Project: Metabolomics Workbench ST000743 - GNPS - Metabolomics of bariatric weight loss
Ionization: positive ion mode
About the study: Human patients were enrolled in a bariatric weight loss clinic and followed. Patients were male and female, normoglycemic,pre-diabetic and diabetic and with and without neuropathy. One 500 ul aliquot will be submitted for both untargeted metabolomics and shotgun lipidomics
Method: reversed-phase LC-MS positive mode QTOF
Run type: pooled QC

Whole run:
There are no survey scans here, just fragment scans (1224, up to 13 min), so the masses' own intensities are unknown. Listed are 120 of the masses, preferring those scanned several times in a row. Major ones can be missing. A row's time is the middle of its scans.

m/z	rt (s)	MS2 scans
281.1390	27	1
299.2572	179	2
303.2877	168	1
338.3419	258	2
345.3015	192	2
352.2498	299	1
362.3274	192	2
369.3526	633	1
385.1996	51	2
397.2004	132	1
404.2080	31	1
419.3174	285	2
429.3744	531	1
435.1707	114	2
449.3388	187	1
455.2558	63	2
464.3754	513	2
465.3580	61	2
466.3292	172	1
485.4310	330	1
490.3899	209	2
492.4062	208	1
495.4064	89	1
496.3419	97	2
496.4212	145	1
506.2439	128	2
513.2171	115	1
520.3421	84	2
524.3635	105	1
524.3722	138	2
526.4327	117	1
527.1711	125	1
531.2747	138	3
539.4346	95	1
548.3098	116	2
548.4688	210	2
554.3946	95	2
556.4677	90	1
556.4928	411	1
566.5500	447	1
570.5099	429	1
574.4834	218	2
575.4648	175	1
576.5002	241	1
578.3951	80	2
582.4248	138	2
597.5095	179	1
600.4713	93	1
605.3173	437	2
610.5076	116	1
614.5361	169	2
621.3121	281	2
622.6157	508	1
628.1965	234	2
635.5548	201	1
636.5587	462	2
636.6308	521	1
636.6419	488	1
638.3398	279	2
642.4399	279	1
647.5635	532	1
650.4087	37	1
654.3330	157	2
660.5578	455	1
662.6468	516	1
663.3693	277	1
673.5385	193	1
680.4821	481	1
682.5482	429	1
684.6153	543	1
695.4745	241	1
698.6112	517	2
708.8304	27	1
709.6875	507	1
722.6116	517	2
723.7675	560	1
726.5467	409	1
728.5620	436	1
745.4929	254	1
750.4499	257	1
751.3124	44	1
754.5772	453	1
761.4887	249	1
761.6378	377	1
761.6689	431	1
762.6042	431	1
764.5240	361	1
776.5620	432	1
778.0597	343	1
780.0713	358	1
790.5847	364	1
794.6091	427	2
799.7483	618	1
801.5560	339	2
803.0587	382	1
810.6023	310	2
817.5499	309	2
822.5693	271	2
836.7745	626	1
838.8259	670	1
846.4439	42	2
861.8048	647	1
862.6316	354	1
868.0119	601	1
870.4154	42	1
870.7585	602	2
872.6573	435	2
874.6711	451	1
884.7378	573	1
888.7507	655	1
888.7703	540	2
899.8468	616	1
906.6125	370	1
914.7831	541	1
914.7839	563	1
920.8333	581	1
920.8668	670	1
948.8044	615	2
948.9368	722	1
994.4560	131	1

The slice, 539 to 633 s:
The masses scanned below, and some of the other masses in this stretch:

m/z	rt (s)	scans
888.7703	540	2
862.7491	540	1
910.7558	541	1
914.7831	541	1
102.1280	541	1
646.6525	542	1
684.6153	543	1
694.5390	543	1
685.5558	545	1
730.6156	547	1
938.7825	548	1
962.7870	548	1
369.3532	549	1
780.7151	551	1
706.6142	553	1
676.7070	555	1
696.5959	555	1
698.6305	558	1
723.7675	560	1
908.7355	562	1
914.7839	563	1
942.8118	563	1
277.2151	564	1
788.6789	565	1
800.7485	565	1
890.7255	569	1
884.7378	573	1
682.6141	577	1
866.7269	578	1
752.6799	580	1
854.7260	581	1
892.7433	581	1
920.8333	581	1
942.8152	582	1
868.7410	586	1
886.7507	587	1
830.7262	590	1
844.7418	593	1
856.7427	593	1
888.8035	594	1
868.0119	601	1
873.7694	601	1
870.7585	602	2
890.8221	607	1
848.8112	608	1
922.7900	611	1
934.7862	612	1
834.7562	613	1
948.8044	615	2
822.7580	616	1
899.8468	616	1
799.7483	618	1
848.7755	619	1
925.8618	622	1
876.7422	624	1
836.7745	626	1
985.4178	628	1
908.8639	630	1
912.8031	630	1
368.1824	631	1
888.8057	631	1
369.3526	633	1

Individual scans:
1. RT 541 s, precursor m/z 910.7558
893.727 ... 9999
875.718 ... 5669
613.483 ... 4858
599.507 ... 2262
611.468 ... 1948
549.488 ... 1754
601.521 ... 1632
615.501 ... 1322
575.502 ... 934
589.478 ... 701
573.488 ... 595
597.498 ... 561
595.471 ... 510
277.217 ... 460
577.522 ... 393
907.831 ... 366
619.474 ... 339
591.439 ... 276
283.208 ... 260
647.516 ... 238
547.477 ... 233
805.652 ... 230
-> C57H100NO7+; most likely C57H96O7 as [M+NH4]+. No structure assigned. Confidence 0.95.
Peak formulas, by exact mass:
277.217 C18H29O2+
549.488 C35H65O4+
573.488 C37H65O4+
575.502 C37H67O4+
595.471 C39H63O4+
611.468 C39H63O5+
613.483 C39H65O5+
615.501 C39H67O5+
893.727 C57H97O7+ loss of NH3

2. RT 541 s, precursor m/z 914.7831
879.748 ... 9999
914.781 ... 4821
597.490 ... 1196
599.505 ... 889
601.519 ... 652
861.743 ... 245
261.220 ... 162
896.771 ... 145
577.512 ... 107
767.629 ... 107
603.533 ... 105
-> Best ion formula, uncertain: C57H104NO7+.
Peak formulas, by exact mass:
597.490 C39H65O4+
599.505 C39H67O4+
601.519 C39H69O4+
879.748 C57H99O6+ loss of H2O + NH3
914.781 precursor

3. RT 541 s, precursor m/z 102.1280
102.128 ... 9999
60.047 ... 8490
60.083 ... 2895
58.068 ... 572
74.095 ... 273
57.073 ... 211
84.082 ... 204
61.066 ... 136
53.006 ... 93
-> Best ion formula, uncertain: C6H16N+.

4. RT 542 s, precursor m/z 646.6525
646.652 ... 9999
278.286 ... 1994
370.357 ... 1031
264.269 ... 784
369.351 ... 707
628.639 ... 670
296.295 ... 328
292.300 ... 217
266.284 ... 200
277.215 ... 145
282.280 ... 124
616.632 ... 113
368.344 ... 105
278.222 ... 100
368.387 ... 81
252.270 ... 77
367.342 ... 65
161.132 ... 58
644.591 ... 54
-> Ion formula C43H84NO2+; adduct and structure open.

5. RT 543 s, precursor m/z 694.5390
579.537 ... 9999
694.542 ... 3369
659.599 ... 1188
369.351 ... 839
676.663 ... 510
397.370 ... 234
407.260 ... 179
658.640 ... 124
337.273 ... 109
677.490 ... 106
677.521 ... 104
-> Best ion formula, uncertain: C37H77NO8P+. This ion alone may not settle the call.

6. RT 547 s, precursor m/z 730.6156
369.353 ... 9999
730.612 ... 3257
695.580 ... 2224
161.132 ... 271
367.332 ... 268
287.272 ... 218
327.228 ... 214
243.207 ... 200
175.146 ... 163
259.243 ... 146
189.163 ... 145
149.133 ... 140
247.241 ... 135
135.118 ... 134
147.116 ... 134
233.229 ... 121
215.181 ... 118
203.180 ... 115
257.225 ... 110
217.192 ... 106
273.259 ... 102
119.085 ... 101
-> Likely the lipid CE 22:6;O (C49H76O3, [M+NH4]+). Confidence 0.85.
Peak formulas, by exact mass:
369.353 C27H45+
695.580 C49H75O2+ loss of H2O + NH3
730.612 precursor

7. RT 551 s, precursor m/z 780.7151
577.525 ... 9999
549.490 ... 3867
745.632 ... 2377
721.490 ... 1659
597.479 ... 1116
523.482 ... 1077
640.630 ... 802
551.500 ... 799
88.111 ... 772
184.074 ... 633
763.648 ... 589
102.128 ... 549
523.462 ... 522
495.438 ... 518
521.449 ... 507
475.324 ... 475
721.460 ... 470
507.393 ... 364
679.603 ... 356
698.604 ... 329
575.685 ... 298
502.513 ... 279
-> Ion formula C48H94NO6+; adduct and structure open.

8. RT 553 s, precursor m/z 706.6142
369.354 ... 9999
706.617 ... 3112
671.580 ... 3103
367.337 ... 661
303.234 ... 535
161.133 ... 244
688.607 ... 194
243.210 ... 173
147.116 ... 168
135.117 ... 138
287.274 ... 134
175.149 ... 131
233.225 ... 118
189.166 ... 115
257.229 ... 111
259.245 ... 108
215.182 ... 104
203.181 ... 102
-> Ion formula C47H80NO3+; adduct and structure open.

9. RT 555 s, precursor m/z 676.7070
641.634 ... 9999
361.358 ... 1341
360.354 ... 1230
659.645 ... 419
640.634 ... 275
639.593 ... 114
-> Reads as inorganic or metal-containing ion. Confidence 0.80.

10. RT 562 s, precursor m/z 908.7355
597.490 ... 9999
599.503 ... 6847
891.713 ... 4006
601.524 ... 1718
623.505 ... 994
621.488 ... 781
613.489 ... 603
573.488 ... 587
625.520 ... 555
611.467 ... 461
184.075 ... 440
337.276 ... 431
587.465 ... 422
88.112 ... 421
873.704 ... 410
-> C57H98NO7+; most likely C57H94O7 as [M+NH4]+. No structure assigned. Confidence 0.98. Class: Glycerolipids.
Peak formulas, by exact mass:
573.488 C37H65O4+
587.465 C37H63O5+
597.490 C39H65O4+
599.503 C39H67O4+
611.467 C39H63O5+
621.488 C41H65O4+
623.505 C41H67O4+
625.520 C41H69O4+

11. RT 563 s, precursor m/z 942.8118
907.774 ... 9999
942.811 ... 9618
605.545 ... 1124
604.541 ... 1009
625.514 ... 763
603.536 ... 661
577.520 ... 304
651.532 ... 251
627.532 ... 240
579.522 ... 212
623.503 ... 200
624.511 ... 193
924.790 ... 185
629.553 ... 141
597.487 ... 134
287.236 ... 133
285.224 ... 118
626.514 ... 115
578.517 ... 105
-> Best ion formula, uncertain: C59H108NO7+. Confidence 0.54.
Peak formulas, by exact mass:
603.536 C39H71O4+
604.541 C39H72O4+•
907.774 C59H103O6+ loss of H2O + NH3
942.811 precursor

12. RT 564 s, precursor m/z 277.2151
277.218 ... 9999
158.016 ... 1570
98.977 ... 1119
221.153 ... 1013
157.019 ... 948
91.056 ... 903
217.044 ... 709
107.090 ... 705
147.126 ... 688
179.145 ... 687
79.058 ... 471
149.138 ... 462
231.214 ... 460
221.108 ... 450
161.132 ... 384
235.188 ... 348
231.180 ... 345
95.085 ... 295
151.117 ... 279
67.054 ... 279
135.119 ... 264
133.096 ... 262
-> Low-mass fragments fit 161.132 C12H17+, 95.085 C7H11+, 67.054 C5H7+.

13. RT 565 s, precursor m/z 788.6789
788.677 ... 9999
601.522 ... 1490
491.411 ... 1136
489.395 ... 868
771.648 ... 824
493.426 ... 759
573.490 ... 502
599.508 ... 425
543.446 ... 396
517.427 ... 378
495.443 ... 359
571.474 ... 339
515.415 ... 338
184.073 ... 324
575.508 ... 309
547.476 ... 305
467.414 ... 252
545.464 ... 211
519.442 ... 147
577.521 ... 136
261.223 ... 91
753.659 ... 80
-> Ion formula C49H90NO6+; adduct and structure open. Confidence 1.00. Class: Glycerolipids.
Peak formulas, by exact mass:
467.414 C32H53NO+•
489.395 C31H53O4+
491.411 C31H55O4+
493.426 C31H57O4+
517.427 C33H57O4+
519.442 C33H59O4+
571.474 C37H63O4+
573.490 C37H65O4+
577.521 C37H69O4+
771.648 C49H87O6+ loss of NH3
788.677 precursor

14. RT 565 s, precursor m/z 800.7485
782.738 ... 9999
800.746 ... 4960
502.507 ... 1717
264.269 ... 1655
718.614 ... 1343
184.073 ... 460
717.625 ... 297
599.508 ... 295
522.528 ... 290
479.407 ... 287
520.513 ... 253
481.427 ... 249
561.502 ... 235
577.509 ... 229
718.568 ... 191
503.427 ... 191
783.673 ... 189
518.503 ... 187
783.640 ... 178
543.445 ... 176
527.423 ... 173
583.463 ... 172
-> C52H98NO4+; most likely C52H97NO4 as [M+H]+. No structure assigned. This scan alone may not settle the call. Confidence 0.80.
Peak formulas, by exact mass:
264.269 C18H34N+
782.738 C52H96NO3+ loss of H2O
800.746 precursor
Structure candidates for C52H97NO4 [M+H]+, most likely first:
CCCCCC=CCC=CCCCCCCCC(=O)OCC(NC(=O)CCCCCCCCCCCCCCC)C(O)C=CCCCCCCCCCCCCC (in silico) 0.13
none of these 0.87

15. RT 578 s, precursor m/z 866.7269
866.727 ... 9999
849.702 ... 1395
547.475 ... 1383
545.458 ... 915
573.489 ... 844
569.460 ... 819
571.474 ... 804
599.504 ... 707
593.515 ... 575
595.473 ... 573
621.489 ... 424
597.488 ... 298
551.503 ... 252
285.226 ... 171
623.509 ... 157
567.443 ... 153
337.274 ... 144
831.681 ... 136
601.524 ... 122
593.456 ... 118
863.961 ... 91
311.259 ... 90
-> Ion formula C55H96NO6+; adduct and structure open. Confidence 0.99. Class: Glycerolipids.
Peak formulas, by exact mass:
311.259 C19H35O3+
337.274 C21H37O3+
545.458 C35H61O4+
551.503 C35H67O4+
567.443 C37H59O4+
571.474 C37H63O4+
573.489 C37H65O4+
593.456 C39H61O4+
593.515 C37H69O5+
595.473 C39H63O4+
597.488 C39H65O4+
599.504 C39H67O4+
621.489 C41H65O4+
623.509 C37H69NO6+•
831.681 C55H91O5+ loss of H2O + NH3
866.727 precursor

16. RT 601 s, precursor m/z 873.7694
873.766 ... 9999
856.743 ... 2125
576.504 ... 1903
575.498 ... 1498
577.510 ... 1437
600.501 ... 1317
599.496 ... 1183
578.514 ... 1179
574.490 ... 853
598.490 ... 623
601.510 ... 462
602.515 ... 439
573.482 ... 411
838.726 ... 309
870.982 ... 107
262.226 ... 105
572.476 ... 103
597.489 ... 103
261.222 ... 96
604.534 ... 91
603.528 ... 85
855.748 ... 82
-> Best ion formula, uncertain: C54H101N2O6+. This ion alone may not settle the call. Confidence 0.73.
Peak formulas, by exact mass:
261.222 C18H29O+
573.482 C32H65N2O6+
575.498 C32H67N2O6+
578.514 C36H68NO4+
599.496 C34H67N2O6+
600.501 C38H66NO4+
602.515 C38H68NO4+
603.528 C34H71N2O6+
838.726 C54H96NO5+ loss of H2O + NH3
856.743 C54H98NO6+ loss of NH3
873.766 precursor

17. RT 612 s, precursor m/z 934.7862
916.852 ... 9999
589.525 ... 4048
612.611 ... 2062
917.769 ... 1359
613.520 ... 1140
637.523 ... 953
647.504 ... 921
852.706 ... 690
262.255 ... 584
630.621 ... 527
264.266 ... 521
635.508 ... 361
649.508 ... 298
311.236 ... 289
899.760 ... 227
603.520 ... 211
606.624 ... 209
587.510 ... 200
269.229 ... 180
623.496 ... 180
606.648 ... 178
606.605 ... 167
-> Ion formula C60H104NO6+; adduct and structure open.

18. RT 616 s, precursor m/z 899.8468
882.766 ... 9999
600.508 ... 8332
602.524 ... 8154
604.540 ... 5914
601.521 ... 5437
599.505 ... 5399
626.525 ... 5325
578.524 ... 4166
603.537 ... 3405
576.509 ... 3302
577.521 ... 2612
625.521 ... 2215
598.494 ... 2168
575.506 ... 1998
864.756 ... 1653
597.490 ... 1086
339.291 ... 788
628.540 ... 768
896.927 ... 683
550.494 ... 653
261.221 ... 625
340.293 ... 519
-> Best ion formula, uncertain: C59H111O5+. This ion alone may not settle the call. Confidence 0.51.
Peak formulas, by exact mass:
261.221 C18H29O+
339.291 C21H39O3+
575.506 C37H67O4+
576.509 C37H68O4+•
577.521 C37H69O4+
600.508 C39H68O4+•
601.521 C39H69O4+
602.524 C39H70O4+•
603.537 C39H71O4+
604.540 C39H72O4+•

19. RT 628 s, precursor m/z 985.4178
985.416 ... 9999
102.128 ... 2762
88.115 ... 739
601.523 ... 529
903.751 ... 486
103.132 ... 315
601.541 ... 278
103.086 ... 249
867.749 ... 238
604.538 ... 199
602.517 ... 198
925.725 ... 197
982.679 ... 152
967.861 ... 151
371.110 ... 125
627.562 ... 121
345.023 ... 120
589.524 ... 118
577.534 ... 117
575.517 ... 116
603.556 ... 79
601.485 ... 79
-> Low-mass fragments fit 103.086 C4H11N2O+, 102.128 C6H16N+.

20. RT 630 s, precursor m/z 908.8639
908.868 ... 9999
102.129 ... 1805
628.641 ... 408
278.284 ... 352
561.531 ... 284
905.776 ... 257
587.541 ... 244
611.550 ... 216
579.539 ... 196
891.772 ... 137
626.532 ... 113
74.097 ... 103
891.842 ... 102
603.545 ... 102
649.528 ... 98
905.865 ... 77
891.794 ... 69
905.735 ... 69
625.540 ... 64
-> Low-mass fragments fit 102.129 C6H16N+, 74.097 C4H12N+.

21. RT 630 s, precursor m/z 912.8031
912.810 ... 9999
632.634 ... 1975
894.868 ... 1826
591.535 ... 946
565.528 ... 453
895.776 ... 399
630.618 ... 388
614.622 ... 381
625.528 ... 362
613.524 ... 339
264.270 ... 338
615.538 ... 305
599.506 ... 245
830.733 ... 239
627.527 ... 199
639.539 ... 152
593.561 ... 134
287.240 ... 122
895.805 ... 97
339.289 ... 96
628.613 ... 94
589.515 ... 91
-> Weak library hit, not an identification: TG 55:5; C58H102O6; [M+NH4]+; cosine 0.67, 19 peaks.

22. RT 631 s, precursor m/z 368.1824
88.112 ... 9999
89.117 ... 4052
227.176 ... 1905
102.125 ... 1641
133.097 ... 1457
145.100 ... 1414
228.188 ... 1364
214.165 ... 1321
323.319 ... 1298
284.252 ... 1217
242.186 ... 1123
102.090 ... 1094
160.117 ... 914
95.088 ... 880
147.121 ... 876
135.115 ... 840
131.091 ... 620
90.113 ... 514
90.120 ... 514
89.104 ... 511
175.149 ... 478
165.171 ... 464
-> Low-mass fragments fit 133.097 C5H13N2O2+, 88.112 C5H14N+.

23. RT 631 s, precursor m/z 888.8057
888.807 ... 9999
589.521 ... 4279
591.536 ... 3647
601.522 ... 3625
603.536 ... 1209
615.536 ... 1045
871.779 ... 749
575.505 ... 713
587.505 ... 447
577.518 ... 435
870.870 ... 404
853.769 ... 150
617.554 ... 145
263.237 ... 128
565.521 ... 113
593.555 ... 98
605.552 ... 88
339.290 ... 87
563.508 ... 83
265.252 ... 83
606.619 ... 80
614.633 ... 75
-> Lipid: TG 53:3 (C56H102O6, [M+NH4]+).
Peak formulas, by exact mass:
575.505 C37H67O4+
577.518 C37H69O4+
587.505 C38H67O4+
589.521 C38H69O4+
591.536 C38H71O4+
601.522 C39H69O4+
603.536 C39H71O4+
615.536 C40H71O4+
871.779 C56H103O6+ loss of NH3
888.807 precursor

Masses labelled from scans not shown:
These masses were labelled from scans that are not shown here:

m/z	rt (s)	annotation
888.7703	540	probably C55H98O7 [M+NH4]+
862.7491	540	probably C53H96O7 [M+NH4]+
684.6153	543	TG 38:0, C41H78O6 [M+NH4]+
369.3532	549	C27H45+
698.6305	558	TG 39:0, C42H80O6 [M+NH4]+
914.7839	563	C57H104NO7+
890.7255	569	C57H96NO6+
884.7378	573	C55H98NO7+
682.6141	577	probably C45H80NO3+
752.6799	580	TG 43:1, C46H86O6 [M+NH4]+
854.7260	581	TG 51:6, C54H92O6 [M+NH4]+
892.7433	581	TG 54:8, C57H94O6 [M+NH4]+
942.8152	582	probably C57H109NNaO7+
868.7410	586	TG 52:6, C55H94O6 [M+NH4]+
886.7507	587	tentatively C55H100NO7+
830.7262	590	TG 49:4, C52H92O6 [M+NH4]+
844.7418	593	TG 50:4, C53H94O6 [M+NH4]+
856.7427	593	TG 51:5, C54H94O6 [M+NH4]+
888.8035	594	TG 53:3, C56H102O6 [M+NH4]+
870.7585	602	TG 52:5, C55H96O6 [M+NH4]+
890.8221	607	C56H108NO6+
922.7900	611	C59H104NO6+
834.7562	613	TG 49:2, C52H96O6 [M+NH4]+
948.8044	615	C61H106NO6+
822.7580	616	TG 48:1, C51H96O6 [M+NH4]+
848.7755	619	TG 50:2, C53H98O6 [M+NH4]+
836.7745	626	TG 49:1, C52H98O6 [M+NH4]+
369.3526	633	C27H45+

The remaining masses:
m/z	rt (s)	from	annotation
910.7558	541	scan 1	probably C57H96O7 [M+NH4]+
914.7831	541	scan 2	tentatively C57H104NO7+
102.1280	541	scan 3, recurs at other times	tentatively C6H16N+ (perhaps background, or a peak's tail)
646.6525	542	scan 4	probably C43H84NO2+
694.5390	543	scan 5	tentatively C37H77NO8P+
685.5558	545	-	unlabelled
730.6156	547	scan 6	likely CE 22:6;O, C49H76O3 [M+NH4]+
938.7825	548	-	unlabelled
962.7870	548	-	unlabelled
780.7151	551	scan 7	probably C48H94NO6+
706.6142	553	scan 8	probably C47H80NO3+
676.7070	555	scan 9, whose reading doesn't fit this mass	unlabelled
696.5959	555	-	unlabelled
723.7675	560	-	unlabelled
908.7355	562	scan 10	probably C57H94O7 [M+NH4]+
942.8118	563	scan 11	tentatively C59H108NO7+
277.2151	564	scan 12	unlabelled
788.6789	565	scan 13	C49H90NO6+
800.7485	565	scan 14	probably C52H97NO4 [M+H]+
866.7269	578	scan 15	C55H96NO6+
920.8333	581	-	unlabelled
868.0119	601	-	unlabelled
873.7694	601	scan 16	tentatively C54H101N2O6+
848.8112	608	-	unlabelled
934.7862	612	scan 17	probably C60H104NO6+
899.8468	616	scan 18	tentatively C59H111O5+
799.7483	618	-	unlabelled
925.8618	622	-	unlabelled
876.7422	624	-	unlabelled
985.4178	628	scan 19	unlabelled
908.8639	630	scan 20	unlabelled
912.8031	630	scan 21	unlabelled
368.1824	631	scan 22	unlabelled
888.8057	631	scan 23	TG 53:3, C56H102O6 [M+NH4]+